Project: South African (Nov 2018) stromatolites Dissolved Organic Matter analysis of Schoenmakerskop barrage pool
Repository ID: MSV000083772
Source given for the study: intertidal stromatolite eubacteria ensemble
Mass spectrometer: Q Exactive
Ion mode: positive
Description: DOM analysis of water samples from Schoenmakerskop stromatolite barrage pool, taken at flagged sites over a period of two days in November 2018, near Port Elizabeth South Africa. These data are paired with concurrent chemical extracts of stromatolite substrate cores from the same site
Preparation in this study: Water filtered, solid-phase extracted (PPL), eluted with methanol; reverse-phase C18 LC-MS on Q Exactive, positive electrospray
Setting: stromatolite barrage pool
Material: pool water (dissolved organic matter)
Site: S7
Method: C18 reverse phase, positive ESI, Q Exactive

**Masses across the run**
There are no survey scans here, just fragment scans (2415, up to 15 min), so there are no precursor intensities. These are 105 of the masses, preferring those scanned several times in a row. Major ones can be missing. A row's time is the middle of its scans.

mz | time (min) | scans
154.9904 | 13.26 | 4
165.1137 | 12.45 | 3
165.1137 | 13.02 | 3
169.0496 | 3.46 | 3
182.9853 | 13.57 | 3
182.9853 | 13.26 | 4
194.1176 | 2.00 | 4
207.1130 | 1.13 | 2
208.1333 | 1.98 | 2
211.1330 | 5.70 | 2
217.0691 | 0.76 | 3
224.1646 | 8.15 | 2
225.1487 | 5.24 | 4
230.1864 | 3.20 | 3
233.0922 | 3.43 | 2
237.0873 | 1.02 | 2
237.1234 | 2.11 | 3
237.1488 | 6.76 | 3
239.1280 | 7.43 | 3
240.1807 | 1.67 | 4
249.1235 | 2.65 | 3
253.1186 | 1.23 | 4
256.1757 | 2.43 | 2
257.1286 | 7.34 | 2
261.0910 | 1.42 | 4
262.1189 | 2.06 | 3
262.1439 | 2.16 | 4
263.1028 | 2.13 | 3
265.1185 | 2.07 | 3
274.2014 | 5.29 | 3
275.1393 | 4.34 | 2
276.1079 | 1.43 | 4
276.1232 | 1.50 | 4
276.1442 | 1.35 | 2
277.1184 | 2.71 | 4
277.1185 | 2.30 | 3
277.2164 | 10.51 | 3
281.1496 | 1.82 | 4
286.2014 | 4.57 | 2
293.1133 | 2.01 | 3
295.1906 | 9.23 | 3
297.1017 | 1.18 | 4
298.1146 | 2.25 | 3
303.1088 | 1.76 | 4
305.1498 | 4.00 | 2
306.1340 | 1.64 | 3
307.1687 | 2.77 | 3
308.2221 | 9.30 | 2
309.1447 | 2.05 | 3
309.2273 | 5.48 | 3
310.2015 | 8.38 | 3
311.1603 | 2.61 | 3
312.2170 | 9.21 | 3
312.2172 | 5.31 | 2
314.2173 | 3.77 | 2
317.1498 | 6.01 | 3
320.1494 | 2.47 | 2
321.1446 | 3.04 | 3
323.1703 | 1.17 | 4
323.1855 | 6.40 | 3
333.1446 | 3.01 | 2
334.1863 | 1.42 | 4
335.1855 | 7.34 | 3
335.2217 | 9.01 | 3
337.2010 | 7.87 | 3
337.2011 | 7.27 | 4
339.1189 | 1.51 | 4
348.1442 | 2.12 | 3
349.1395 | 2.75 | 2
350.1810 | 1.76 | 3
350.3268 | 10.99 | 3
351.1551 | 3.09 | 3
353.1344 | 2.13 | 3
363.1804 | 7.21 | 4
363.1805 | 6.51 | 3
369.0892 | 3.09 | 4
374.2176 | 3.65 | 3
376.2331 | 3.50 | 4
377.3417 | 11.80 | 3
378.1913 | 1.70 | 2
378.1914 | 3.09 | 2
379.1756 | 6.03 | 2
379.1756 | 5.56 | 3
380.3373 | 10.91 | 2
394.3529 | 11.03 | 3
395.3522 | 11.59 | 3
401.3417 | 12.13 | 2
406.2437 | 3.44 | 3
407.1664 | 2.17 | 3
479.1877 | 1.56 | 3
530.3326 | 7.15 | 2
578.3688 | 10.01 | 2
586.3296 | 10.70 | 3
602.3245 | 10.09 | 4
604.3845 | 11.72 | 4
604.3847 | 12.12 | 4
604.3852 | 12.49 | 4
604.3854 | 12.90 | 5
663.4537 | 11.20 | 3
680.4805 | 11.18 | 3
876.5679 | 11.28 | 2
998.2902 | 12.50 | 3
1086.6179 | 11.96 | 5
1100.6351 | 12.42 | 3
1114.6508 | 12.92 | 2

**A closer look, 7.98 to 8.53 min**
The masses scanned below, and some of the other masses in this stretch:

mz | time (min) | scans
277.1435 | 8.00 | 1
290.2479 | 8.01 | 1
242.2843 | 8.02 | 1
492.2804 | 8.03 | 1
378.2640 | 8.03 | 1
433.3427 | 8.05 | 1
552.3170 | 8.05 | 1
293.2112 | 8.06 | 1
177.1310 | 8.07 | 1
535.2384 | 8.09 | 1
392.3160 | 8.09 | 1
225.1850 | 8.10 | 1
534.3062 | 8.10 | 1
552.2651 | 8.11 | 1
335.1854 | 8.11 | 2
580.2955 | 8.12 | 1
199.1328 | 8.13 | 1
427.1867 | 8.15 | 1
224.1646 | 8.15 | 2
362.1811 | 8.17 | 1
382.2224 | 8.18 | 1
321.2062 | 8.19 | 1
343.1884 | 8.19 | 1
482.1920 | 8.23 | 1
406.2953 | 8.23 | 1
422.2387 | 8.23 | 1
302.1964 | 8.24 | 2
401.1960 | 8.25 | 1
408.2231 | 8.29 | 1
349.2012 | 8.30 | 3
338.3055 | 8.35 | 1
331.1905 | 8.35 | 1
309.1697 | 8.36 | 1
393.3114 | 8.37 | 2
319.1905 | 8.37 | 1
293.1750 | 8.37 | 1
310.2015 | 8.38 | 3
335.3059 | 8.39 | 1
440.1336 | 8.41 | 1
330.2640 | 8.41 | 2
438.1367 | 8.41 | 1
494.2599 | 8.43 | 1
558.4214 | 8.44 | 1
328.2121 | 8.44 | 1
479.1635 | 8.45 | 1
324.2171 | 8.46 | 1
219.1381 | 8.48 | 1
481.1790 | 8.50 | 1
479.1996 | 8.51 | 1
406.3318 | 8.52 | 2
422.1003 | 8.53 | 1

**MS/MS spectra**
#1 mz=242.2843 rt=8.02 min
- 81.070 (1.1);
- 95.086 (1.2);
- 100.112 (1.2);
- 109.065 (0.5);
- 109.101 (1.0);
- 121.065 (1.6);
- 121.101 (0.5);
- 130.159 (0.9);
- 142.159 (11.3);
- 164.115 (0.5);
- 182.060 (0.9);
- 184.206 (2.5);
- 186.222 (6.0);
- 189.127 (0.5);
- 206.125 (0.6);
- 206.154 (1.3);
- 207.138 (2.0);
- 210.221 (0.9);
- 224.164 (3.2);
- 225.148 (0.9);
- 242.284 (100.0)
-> Ion formula C16H36N+; adduct and structure open. Confidence 1.00.
Fragment ions:
242.284 = C16H36N+ precursor
186.222 = C12H28N+ (C4H8 lost)
184.206 = C12H26N+ (C4H10 lost)
142.159 = C9H20N+ (C7H16 lost)
130.159 = C8H20N+ (C8H16 lost)
100.112 = C6H14N+ (C10H22 lost)

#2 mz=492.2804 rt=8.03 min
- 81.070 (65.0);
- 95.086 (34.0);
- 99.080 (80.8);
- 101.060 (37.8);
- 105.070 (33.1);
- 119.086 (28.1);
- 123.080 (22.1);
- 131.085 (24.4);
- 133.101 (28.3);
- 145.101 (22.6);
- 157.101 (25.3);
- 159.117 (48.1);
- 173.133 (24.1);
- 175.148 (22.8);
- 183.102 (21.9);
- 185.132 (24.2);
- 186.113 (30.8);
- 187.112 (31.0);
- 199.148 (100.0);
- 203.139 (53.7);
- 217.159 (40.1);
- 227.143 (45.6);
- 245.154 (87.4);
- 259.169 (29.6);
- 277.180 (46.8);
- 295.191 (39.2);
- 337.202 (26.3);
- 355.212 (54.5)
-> Ion formula C23H42NO10+; adduct and structure open. Confidence 0.99.
Fragment ions:
355.212 = C19H31O6+ (C4H11NO4 lost)
295.191 = C17H27O4+ (C6H15NO6 lost)
259.169 = C17H23O2+
245.154 = C16H21O2+
227.143 = C16H19O+
217.159 = C15H21O+
199.148 = C15H19+
187.112 = C13H15O+
186.113 = C9H16NO3+
185.132 = C14H17+
183.102 = C10H15O3+
175.148 = C13H19+
173.133 = C13H17+
159.117 = C12H15+
157.101 = C12H13+
131.085 = C10H11+
119.086 = C9H11+
105.070 = C8H9+
101.060 = C5H9O2+
99.080 = C6H11O+
95.086 = C7H11+
81.070 = C6H9+

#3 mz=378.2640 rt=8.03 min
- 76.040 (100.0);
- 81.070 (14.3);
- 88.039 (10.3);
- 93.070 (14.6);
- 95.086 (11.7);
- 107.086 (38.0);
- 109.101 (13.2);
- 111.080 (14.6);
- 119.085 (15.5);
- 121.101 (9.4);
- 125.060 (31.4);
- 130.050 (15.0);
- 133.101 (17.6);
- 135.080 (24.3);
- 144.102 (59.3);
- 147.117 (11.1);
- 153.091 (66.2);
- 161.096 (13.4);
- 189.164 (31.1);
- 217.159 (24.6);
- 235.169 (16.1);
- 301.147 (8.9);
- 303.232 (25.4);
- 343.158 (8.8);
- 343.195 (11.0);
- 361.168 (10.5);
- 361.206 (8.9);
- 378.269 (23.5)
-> Ion formula C22H36NO4+; adduct and structure open. Confidence 0.99.
Fragment ions:
303.232 = C20H31O2+ (C2H5NO2 lost)
235.169 = C15H23O2+ (C7H13NO2 lost)
217.159 = C15H21O+ (C7H15NO3 lost)
189.164 = C14H21+ (C8H15NO4 lost)
161.096 = C11H13O+
153.091 = C9H13O2+
147.117 = C11H15+
144.102 = C7H14NO2+
130.050 = C5H8NO3+
125.060 = C7H9O2+
119.085 = C9H11+
111.080 = C7H11O+
109.101 = C8H13+
107.086 = C8H11+
95.086 = C7H11+
93.070 = C7H9+
88.039 = C3H6NO2+
81.070 = C6H9+
76.040 = C2H6NO2+

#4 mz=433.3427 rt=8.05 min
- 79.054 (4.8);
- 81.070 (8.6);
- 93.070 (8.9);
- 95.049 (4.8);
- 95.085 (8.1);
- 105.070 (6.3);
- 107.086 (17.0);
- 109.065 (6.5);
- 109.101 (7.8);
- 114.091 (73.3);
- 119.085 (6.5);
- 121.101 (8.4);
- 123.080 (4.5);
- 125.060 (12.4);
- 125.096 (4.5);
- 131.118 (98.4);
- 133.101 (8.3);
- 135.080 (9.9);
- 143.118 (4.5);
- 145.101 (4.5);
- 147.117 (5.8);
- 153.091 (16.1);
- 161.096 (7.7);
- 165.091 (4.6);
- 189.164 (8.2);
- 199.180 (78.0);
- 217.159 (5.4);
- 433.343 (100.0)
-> Ion formula C26H45N2O3+; adduct and structure open. This ion alone may not settle the call. Confidence 0.95.
Fragment ions:
433.343 = C26H45N2O3+ precursor
217.159 = C15H21O+
199.180 = C11H23N2O+
189.164 = C14H21+
165.091 = C10H13O2+
161.096 = C11H13O+
153.091 = C9H13O2+
147.117 = C11H15+
143.118 = C7H15N2O+
131.118 = C6H15N2O+
125.096 = C8H13O+
125.060 = C7H9O2+
119.085 = C9H11+
114.091 = C6H12NO+
109.101 = C8H13+
109.065 = C7H9O+
107.086 = C8H11+
105.070 = C8H9+
95.085 = C7H11+
95.049 = C6H7O+
93.070 = C7H9+
81.070 = C6H9+
79.054 = C6H7+

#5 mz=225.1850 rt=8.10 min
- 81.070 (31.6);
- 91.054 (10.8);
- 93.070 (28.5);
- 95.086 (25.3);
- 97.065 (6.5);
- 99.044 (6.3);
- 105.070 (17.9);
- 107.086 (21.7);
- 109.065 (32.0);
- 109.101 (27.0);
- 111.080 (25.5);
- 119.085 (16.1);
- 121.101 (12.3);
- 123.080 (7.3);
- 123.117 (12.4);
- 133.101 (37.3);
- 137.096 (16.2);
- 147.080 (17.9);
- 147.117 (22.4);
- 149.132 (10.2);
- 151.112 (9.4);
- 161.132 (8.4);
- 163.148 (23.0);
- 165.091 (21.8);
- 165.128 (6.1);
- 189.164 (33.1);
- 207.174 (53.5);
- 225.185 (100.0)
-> Ion formula C14H25O2+; adduct and structure open. Confidence 1.00.
Fragment ions:
225.185 = C14H25O2+ precursor
207.174 = C14H23O+ (H2O lost)
189.164 = C14H21+ (2 H2O lost)
165.128 = C11H17O+ (C3H8O lost)
163.148 = C12H19+ (C2H6O2 lost)
161.132 = C12H17+
151.112 = C10H15O+ (C4H10O lost)
149.132 = C11H17+ (C3H8O2 lost)
147.117 = C11H15+
137.096 = C9H13O+ (C5H12O lost)
123.117 = C9H15+ (C5H10O2 lost)
119.085 = C9H11+
111.080 = C7H11O+ (C7H14O lost)
109.101 = C8H13+ (C6H12O2 lost)
109.065 = C7H9O+ (C7H16O lost)
107.086 = C8H11+ (C6H14O2 lost)
105.070 = C8H9+
99.044 = C5H7O2+ (C9H18 lost)
97.065 = C6H9O+ (C8H16O lost)
95.086 = C7H11+ (C7H14O2 lost)
93.070 = C7H9+ (C7H16O2 lost)
91.054 = C7H7+
81.070 = C6H9+ (C8H16O2 lost)

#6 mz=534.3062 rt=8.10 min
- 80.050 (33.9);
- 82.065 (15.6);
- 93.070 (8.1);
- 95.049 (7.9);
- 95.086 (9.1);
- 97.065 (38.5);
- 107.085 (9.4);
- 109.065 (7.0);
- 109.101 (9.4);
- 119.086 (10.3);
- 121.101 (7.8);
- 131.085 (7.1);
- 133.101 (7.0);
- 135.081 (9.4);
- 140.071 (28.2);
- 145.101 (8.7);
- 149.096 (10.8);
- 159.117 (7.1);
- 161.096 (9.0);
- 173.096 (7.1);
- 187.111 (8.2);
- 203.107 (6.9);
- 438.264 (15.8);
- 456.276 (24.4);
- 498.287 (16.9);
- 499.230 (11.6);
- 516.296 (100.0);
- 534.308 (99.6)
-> Ion formula C29H44NO8+; adduct and structure open. Confidence 0.98.
Fragment ions:
534.308 = C29H44NO8+ precursor
516.296 = C29H42NO7+ (H2O lost)
456.276 = C27H38NO5+ (C2H6O3 lost)
438.264 = C27H36NO4+
203.107 = C13H15O2+
187.111 = C13H15O+
173.096 = C12H13O+
161.096 = C11H13O+
159.117 = C12H15+
149.096 = C10H13O+
140.071 = C7H10NO2+
131.085 = C10H11+
119.086 = C9H11+
109.101 = C8H13+
109.065 = C7H9O+
107.085 = C8H11+
97.065 = C6H9O+
95.086 = C7H11+
95.049 = C6H7O+
93.070 = C7H9+
82.065 = C5H8N+
80.050 = C5H6N+

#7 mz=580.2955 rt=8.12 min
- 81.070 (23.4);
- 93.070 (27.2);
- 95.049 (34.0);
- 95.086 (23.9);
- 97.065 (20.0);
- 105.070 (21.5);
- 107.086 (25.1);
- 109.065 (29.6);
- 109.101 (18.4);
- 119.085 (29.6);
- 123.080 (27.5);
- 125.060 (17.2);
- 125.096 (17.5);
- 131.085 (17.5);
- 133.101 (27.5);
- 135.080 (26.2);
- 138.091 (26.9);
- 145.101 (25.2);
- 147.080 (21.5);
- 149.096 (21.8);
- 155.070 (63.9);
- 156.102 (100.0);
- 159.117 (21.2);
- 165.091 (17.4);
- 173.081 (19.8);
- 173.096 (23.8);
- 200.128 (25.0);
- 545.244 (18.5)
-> Low-mass fragments fit 173.081 C8H13O4+, 159.117 C12H15+, 156.102 C8H14NO2+, 155.070 C8H11O3+, 149.096 C10H13O+, 138.091 C8H12NO+, 131.085 C10H11+, 125.096 C8H13O+, 125.060 C7H9O2+, 119.085 C9H11+, 109.101 C8H13+, 109.065 C7H9O+, 107.086 C8H11+, 105.070 C8H9+, 97.065 C6H9O+, 95.086 C7H11+, 95.049 C6H7O+, 93.070 C7H9+, 81.070 C6H9+. Candidate ion formulas, none certain: C26H46NO13+ 0.31. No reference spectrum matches.

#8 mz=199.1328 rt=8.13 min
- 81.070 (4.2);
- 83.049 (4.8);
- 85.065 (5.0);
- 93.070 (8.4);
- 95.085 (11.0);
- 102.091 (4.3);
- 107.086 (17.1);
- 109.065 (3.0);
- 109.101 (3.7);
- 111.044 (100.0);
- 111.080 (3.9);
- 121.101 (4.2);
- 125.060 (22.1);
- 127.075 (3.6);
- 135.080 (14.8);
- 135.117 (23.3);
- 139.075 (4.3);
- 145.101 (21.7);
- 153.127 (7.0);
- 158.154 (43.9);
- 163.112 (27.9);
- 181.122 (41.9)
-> Likely formula C11H18O3 ([M+H]+, ion C11H19O3+). Confidence 0.96.
Fragment ions:
181.122 = C11H17O2+ (H2O lost)
163.112 = C11H15O+ (2 H2O lost)
153.127 = C10H17O+ (CH2O2 lost)
139.075 = C8H11O2+ (C3H8O lost)
135.117 = C10H15+ (CH2O2 + H2O lost)
125.060 = C7H9O2+ (C4H10O lost)
111.044 = C6H7O2+ (C5H12O lost)
107.086 = C8H11+ (C3H8O3 lost)
95.085 = C7H11+ (C4H8O3 lost)
93.070 = C7H9+ (C4H10O3 lost)
85.065 = C5H9O+ (C6H10O2 lost)
83.049 = C5H7O+ (C6H12O2 lost)
81.070 = C6H9+ (C5H10O3 lost)

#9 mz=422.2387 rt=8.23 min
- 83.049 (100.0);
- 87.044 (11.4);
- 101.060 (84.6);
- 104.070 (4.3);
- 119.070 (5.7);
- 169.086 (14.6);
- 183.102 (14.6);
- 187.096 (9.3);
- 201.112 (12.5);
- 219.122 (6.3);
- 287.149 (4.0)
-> Likely formula C19H32O9 ([M+NH4]+, ion C19H36NO9+). Confidence 0.96.
Fragment ions:
287.149 = C14H23O6+ (C5H13NO3 lost)
219.122 = C10H19O5+
201.112 = C10H17O4+
187.096 = C9H15O4+
183.102 = C10H15O3+
169.086 = C9H13O3+
119.070 = C5H11O3+
101.060 = C5H9O2+
87.044 = C4H7O2+
83.049 = C5H7O+

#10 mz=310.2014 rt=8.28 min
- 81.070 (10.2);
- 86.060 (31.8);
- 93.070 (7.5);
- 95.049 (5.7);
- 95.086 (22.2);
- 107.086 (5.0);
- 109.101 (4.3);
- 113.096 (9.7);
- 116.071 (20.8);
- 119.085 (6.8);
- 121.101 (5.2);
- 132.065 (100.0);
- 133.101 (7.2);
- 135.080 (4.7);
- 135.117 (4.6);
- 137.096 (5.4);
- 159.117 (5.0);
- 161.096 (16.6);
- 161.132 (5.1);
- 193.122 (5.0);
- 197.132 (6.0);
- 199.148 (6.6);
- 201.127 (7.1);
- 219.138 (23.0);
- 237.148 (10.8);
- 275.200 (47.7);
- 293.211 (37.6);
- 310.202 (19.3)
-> Ion formula C17H28NO4+; adduct and structure open. Confidence 1.00.
Fragment ions:
310.202 = C17H28NO4+ precursor
237.148 = C14H21O3+ (C3H7NO lost)
219.138 = C14H19O2+ (C3H9NO2 lost)
201.127 = C14H17O+
199.148 = C15H19+
197.132 = C15H17+
193.122 = C12H17O2+ (C5H11NO2 lost)
161.132 = C12H17+ (C5H11NO4 lost)
161.096 = C11H13O+ (C6H15NO3 lost)
159.117 = C12H15+ (C5H13NO4 lost)
137.096 = C9H13O+ (C8H15NO3 lost)
135.117 = C10H15+ (C7H13NO4 lost)
132.065 = C5H10NO3+ (C12H18O lost)
119.085 = C9H11+ (C8H17NO4 lost)
116.071 = C5H10NO2+ (C12H18O2 lost)
113.096 = C7H13O+ (C10H15NO3 lost)
109.101 = C8H13+
107.086 = C8H11+
95.086 = C7H11+
95.049 = C6H7O+
93.070 = C7H9+
86.060 = C4H8NO+
81.070 = C6H9+

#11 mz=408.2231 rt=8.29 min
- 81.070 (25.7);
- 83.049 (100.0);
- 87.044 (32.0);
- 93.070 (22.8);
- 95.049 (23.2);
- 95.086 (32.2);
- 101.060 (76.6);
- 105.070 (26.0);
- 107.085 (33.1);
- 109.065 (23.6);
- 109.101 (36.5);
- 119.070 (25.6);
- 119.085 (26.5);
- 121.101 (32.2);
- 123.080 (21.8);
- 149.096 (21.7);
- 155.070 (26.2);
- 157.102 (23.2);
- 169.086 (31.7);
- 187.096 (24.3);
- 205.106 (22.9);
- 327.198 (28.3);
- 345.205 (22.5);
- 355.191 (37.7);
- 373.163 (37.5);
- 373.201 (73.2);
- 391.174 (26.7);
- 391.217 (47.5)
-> Likely formula C18H30O9 ([M+NH4]+, ion C18H34NO9+). Confidence 0.93. Likely class: Carboxylic acids and derivatives. A better scan would help confirm this.
Fragment ions:
205.106 = C9H17O5+
187.096 = C9H15O4+
169.086 = C9H13O3+
157.102 = C12H13+
155.070 = C8H11O3+
149.096 = C10H13O+
119.085 = C9H11+
119.070 = C5H11O3+
109.101 = C8H13+
109.065 = C7H9O+
107.085 = C8H11+
105.070 = C8H9+
101.060 = C5H9O2+
95.086 = C7H11+
95.049 = C6H7O+
93.070 = C7H9+
87.044 = C4H7O2+
83.049 = C5H7O+
81.070 = C6H9+

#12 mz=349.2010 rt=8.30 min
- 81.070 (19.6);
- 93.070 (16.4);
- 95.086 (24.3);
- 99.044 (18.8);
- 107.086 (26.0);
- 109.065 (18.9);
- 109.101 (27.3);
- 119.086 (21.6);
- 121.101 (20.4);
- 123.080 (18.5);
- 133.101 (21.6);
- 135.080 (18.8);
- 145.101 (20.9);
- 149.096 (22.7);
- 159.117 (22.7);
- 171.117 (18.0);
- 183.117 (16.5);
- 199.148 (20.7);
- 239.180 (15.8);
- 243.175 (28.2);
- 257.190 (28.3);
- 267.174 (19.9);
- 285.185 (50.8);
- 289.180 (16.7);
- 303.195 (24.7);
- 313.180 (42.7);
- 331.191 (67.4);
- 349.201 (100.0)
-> Likely formula C20H28O5 ([M+H]+, ion C20H29O5+). Confidence 0.93. Likely class: Prenol lipids.
Fragment ions:
349.201 = C20H29O5+ precursor
331.191 = C20H27O4+ (H2O lost)
313.180 = C20H25O3+ (2 H2O lost)
303.195 = C19H27O3+ (CH2O2 lost)
289.180 = C18H25O3+ (C2H4O2 lost)
285.185 = C19H25O2+ (CH2O2 + H2O lost)
267.174 = C19H23O+
257.190 = C18H25O+ (C2H4O4 lost)
243.175 = C17H23O+ (C3H6O4 lost)
239.180 = C18H23+ (C2H6O5 lost)
199.148 = C15H19+ (C5H10O5 lost)
183.117 = C14H15+ (C6H14O5 lost)
171.117 = C13H15+ (C7H14O5 lost)
159.117 = C12H15+ (C8H14O5 lost)
149.096 = C10H13O+
119.086 = C9H11+
109.101 = C8H13+
109.065 = C7H9O+
107.086 = C8H11+
99.044 = C5H7O2+
95.086 = C7H11+
93.070 = C7H9+
81.070 = C6H9+

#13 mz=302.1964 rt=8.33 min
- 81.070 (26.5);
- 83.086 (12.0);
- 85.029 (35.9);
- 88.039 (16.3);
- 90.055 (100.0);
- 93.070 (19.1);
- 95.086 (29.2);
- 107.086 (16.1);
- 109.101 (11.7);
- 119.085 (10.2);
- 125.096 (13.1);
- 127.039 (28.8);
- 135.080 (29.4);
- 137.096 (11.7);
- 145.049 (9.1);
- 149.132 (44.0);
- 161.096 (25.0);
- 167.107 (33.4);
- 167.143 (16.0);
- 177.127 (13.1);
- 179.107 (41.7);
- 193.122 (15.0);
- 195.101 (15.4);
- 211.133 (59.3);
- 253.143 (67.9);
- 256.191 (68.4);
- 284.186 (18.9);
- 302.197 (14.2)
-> Likely formula C15H27NO5 ([M+H]+, ion C15H28NO5+). Confidence 0.94.
Fragment ions:
302.197 = C15H28NO5+ precursor
284.186 = C15H26NO4+ (H2O lost)
256.191 = C14H26NO3+ (CH2O2 lost)
253.143 = C14H21O4+
211.133 = C12H19O3+ (C3H9NO2 lost)
193.122 = C12H17O2+
177.127 = C12H17O+
167.143 = C11H19O+ (C4H9NO4 lost)
167.107 = C10H15O2+ (C5H13NO3 lost)
161.096 = C11H13O+
149.132 = C11H17+ (C4H11NO5 lost)
145.049 = C6H9O4+ (C9H19NO lost)
137.096 = C9H13O+ (C6H15NO4 lost)
127.039 = C6H7O3+ (C9H21NO2 lost)
125.096 = C8H13O+ (C7H15NO4 lost)
119.085 = C9H11+
109.101 = C8H13+ (C7H15NO5 lost)
107.086 = C8H11+ (C7H17NO5 lost)
95.086 = C7H11+
93.070 = C7H9+
90.055 = C3H8NO2+
88.039 = C3H6NO2+
85.029 = C4H5O2+
83.086 = C6H11+
81.070 = C6H9+

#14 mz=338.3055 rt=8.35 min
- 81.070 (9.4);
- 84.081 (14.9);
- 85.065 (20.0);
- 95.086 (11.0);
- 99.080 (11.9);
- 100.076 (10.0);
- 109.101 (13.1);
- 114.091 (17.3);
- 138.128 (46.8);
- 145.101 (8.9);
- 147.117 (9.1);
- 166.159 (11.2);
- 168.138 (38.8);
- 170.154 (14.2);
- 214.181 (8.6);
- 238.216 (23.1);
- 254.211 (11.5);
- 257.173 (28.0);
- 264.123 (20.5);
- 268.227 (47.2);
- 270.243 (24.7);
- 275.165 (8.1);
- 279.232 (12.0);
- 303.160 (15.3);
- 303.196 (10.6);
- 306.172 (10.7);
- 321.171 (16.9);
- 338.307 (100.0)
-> Ion formula C21H40NO2+; adduct and structure open. Confidence 0.98.
Fragment ions:
338.307 = C21H40NO2+ precursor
279.232 = C18H31O2+ (C3H9N lost)
270.243 = C16H32NO2+ (C5H8 lost)
268.227 = C16H30NO2+ (C5H10 lost)
254.211 = C15H28NO2+ (C6H12 lost)
238.216 = C15H28NO+ (C6H12O lost)
214.181 = C12H24NO2+ (C9H16 lost)
170.154 = C10H20NO+ (C11H20O lost)
168.138 = C10H18NO+ (C11H22O lost)
166.159 = C11H20N+ (C10H20O2 lost)
147.117 = C11H15+
138.128 = C9H16N+
114.091 = C6H12NO+
109.101 = C8H13+
100.076 = C5H10NO+
99.080 = C6H11O+
95.086 = C7H11+
85.065 = C5H9O+
84.081 = C5H10N+
81.070 = C6H9+

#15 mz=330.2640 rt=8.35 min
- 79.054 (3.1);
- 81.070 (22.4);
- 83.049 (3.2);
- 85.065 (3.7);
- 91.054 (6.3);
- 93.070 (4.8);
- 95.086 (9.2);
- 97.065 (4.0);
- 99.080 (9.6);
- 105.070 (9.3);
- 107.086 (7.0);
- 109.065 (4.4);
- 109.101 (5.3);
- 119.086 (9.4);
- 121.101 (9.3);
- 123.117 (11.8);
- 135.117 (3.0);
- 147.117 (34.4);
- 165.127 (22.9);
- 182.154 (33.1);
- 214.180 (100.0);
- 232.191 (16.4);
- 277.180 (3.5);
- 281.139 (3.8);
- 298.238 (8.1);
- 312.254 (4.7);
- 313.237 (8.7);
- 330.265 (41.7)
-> Ion formula C18H36NO4+; adduct and structure open. Confidence 0.99. Likely class: Fatty Acyls.
Fragment ions:
330.265 = C18H36NO4+ precursor
313.237 = C18H33O4+ (NH3 lost)
312.254 = C18H34NO3+ (H2O lost)
298.238 = C17H32NO3+ (CH4O lost)
232.191 = C12H26NO3+ (C6H10O lost)
214.180 = C12H24NO2+ (C6H12O2 lost)
182.154 = C11H20NO+ (C7H16O3 lost)
165.127 = C11H17O+
147.117 = C11H15+
123.117 = C9H15+
119.086 = C9H11+
109.101 = C8H13+
109.065 = C7H9O+
107.086 = C8H11+
105.070 = C8H9+
99.080 = C6H11O+
97.065 = C6H9O+
95.086 = C7H11+
93.070 = C7H9+
91.054 = C7H7+
81.070 = C6H9+

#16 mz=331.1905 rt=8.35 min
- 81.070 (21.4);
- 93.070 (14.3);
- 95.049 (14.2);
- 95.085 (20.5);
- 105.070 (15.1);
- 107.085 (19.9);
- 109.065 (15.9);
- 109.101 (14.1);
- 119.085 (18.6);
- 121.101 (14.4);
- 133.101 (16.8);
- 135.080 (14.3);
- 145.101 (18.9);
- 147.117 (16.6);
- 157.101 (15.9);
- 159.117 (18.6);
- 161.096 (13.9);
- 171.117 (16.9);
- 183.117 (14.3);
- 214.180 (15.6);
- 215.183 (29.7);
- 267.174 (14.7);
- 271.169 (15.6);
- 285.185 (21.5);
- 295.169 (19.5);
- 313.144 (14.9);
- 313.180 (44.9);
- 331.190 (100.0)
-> Ion formula C20H27O4+; adduct and structure open. Confidence 1.00.
Fragment ions:
331.190 = C20H27O4+ precursor
313.180 = C20H25O3+ (H2O lost)
295.169 = C20H23O2+ (2 H2O lost)
285.185 = C19H25O2+ (CH2O2 lost)
271.169 = C18H23O2+ (C2H4O2 lost)
267.174 = C19H23O+ (CH2O2 + H2O lost)
183.117 = C14H15+ (C6H12O4 lost)
171.117 = C13H15+ (C7H12O4 lost)
161.096 = C11H13O+ (C9H14O3 lost)
159.117 = C12H15+ (C8H12O4 lost)
157.101 = C12H13+ (C8H14O4 lost)
147.117 = C11H15+ (C9H12O4 lost)
119.085 = C9H11+
109.101 = C8H13+
109.065 = C7H9O+
107.085 = C8H11+
105.070 = C8H9+
95.085 = C7H11+
95.049 = C6H7O+
93.070 = C7H9+
81.070 = C6H9+

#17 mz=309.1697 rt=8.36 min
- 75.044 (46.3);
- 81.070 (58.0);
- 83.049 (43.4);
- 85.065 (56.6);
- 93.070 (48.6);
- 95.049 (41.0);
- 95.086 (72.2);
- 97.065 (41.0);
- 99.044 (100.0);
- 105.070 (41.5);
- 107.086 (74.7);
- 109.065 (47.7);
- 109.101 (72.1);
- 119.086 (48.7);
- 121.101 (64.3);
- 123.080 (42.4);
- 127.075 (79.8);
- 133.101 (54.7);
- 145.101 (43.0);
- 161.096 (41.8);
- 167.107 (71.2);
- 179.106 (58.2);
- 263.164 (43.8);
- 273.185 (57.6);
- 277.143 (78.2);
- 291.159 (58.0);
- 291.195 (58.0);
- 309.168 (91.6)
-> Ion formula C17H25O5+; adduct and structure open. Confidence 0.97.
Fragment ions:
309.168 = C17H25O5+ precursor
291.159 = C17H23O4+ (H2O lost)
277.143 = C16H21O4+ (CH4O lost)
263.164 = C16H23O3+ (CH2O2 lost)
179.106 = C11H15O2+ (C6H10O3 lost)
167.107 = C10H15O2+ (C7H10O3 lost)
161.096 = C11H13O+ (C6H12O4 lost)
127.075 = C7H11O2+ (C10H14O3 lost)
119.086 = C9H11+ (C8H14O5 lost)
109.101 = C8H13+
109.065 = C7H9O+
107.086 = C8H11+
105.070 = C8H9+
99.044 = C5H7O2+
97.065 = C6H9O+
95.086 = C7H11+
95.049 = C6H7O+
93.070 = C7H9+
85.065 = C5H9O+
83.049 = C5H7O+
81.070 = C6H9+
75.044 = C3H7O2+

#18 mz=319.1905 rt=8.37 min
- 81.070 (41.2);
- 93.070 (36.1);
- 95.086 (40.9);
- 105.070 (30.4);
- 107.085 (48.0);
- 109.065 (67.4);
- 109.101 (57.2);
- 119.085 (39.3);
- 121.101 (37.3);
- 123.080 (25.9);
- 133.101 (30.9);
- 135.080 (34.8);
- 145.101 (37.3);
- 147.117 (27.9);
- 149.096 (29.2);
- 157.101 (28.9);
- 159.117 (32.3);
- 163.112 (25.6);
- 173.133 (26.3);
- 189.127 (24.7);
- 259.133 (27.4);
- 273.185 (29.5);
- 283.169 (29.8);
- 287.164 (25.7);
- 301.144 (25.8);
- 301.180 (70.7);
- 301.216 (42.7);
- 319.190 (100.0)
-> Ion formula C19H27O4+; adduct and structure open. Confidence 0.99.
Fragment ions:
319.190 = C19H27O4+ precursor
301.180 = C19H25O3+ (H2O lost)
287.164 = C18H23O3+ (CH4O lost)
283.169 = C19H23O2+ (2 H2O lost)
273.185 = C18H25O2+ (CH2O2 lost)
259.133 = C16H19O3+ (C3H8O lost)
189.127 = C13H17O+ (C6H10O3 lost)
173.133 = C13H17+ (C6H10O4 lost)
163.112 = C11H15O+ (C8H12O3 lost)
159.117 = C12H15+ (C7H12O4 lost)
157.101 = C12H13+ (C7H14O4 lost)
149.096 = C10H13O+ (C9H14O3 lost)
147.117 = C11H15+ (C8H12O4 lost)
119.085 = C9H11+
109.101 = C8H13+
109.065 = C7H9O+
107.085 = C8H11+
105.070 = C8H9+
95.086 = C7H11+
93.070 = C7H9+
81.070 = C6H9+

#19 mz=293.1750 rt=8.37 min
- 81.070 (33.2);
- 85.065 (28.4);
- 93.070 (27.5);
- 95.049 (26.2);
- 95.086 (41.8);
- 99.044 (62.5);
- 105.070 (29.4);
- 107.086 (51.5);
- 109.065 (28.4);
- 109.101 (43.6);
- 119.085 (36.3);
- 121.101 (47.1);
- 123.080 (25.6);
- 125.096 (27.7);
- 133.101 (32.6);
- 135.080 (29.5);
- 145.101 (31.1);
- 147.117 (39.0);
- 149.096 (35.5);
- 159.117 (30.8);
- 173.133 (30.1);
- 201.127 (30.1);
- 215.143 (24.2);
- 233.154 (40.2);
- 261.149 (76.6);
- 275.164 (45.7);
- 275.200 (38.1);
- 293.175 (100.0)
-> Ion formula C17H25O4+; adduct and structure open. Confidence 0.99.
Fragment ions:
293.175 = C17H25O4+ precursor
275.164 = C17H23O3+ (H2O lost)
261.149 = C16H21O3+ (CH4O lost)
233.154 = C15H21O2+ (C2H4O2 lost)
215.143 = C15H19O+ (C2H6O3 lost)
201.127 = C14H17O+ (C3H8O3 lost)
173.133 = C13H17+ (C4H8O4 lost)
159.117 = C12H15+ (C5H10O4 lost)
149.096 = C10H13O+ (C7H12O3 lost)
147.117 = C11H15+ (C6H10O4 lost)
125.096 = C8H13O+ (C9H12O3 lost)
119.085 = C9H11+ (C8H14O4 lost)
109.101 = C8H13+ (C9H12O4 lost)
109.065 = C7H9O+ (C10H16O3 lost)
107.086 = C8H11+ (C9H14O4 lost)
105.070 = C8H9+ (C9H16O4 lost)
99.044 = C5H7O2+ (C12H18O2 lost)
95.086 = C7H11+ (C10H14O4 lost)
95.049 = C6H7O+ (C11H18O3 lost)
93.070 = C7H9+
85.065 = C5H9O+
81.070 = C6H9+

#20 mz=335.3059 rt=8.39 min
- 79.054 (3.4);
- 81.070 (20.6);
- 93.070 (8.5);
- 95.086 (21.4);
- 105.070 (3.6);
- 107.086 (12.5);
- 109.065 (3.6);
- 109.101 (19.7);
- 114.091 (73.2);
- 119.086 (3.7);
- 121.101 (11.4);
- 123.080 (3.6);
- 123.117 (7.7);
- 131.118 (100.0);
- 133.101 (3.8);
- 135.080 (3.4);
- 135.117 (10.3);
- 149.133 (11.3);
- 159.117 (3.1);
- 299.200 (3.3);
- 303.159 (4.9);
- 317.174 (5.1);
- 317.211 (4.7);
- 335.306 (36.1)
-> Likely formula C21H38N2O ([M+H]+, ion C21H39N2O+). Confidence 0.98. Likely class: Prenol lipids.
Fragment ions:
335.306 = C21H39N2O+ precursor
149.133 = C11H17+ (C10H22N2O lost)
135.117 = C10H15+
131.118 = C6H15N2O+
123.117 = C9H15+
114.091 = C6H12NO+
109.101 = C8H13+
107.086 = C8H11+
95.086 = C7H11+
93.070 = C7H9+
81.070 = C6H9+

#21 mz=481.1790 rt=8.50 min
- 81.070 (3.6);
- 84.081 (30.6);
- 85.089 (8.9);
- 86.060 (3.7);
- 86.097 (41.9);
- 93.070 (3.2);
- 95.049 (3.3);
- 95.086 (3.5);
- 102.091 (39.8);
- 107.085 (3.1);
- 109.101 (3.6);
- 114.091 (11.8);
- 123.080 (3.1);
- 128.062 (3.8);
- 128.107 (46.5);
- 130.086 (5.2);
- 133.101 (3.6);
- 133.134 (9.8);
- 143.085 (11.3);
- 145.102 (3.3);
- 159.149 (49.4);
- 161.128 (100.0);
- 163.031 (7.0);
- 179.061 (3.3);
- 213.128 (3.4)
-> Low-mass fragments fit 161.128 C7H17N2O2+, 159.149 C8H19N2O+, 143.085 C11H11+, 133.134 C6H17N2O+, 130.086 C6H12NO2+, 128.107 C7H14NO+, 114.091 C6H12NO+, 102.091 C5H12NO+, 86.097 C5H12N+, 84.081 C5H10N+. Candidate ion formulas, none certain: C26H29N2O5S+ 0.49. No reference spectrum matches.

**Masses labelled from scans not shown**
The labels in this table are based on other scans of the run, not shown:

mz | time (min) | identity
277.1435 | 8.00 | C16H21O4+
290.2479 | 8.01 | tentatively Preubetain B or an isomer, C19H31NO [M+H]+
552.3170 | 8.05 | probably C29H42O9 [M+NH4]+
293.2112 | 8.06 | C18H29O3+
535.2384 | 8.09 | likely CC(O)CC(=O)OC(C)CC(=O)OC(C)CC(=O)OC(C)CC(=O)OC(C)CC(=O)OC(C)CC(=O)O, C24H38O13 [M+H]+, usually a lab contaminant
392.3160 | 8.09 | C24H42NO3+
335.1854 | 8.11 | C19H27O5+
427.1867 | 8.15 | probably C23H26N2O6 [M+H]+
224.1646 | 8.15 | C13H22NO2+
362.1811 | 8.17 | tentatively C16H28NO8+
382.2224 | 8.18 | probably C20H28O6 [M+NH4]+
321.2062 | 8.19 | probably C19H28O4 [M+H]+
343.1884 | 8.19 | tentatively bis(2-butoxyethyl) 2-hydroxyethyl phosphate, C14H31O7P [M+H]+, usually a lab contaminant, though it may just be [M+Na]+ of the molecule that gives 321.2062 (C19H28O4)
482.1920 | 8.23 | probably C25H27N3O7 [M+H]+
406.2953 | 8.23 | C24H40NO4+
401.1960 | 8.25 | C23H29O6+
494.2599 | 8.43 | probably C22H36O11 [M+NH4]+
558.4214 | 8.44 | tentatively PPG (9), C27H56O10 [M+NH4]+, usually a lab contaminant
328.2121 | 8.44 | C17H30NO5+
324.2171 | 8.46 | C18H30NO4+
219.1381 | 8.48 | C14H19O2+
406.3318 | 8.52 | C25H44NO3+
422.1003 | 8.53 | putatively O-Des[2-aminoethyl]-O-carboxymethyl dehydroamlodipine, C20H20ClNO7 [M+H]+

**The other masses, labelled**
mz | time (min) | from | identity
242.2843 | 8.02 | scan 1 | C16H36N+
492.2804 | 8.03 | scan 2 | C23H42NO10+
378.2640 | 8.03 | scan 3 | C22H36NO4+
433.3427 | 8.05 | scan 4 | probably C26H45N2O3+
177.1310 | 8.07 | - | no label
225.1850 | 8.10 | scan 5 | C14H25O2+
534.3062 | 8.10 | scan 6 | C29H44NO8+
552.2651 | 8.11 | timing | probably [M+NH4]+ of the molecule that gives 535.2384 (C24H38O13), usually a lab contaminant
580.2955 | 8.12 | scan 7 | no label
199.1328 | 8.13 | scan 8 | probably C11H18O3 [M+H]+
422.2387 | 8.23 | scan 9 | probably C19H32O9 [M+NH4]+
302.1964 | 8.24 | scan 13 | probably C15H27NO5 [M+H]+
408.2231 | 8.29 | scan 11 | probably C18H30O9 [M+NH4]+
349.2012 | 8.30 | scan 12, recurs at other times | probably C20H28O5 [M+H]+ (perhaps background, or a peak's tail)
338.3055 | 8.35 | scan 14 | C21H40NO2+
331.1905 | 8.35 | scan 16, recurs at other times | C20H27O4+ (perhaps background, or a peak's tail)
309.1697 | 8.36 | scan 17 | C17H25O5+
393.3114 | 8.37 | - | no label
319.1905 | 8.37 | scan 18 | C19H27O4+
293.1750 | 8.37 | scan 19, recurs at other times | C17H25O4+ (perhaps background, or a peak's tail)
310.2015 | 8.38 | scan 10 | C17H28NO4+
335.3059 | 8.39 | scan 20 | probably C21H38N2O [M+H]+
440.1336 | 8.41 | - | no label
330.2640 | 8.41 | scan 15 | C18H36NO4+
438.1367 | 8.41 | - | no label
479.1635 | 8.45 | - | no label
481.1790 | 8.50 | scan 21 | no label
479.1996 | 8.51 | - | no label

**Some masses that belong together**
- At 8.09 min, 2 masses probably come from one molecule, likely CC(O)CC(=O)OC(C)CC(=O)OC(C)CC(=O)OC(C)CC(=O)OC(C)CC(=O)OC(C)CC(=O)O (C24H38O13), usually a lab contaminant: 535.2384 [M+H]+ and 552.2651 [M+NH4]+.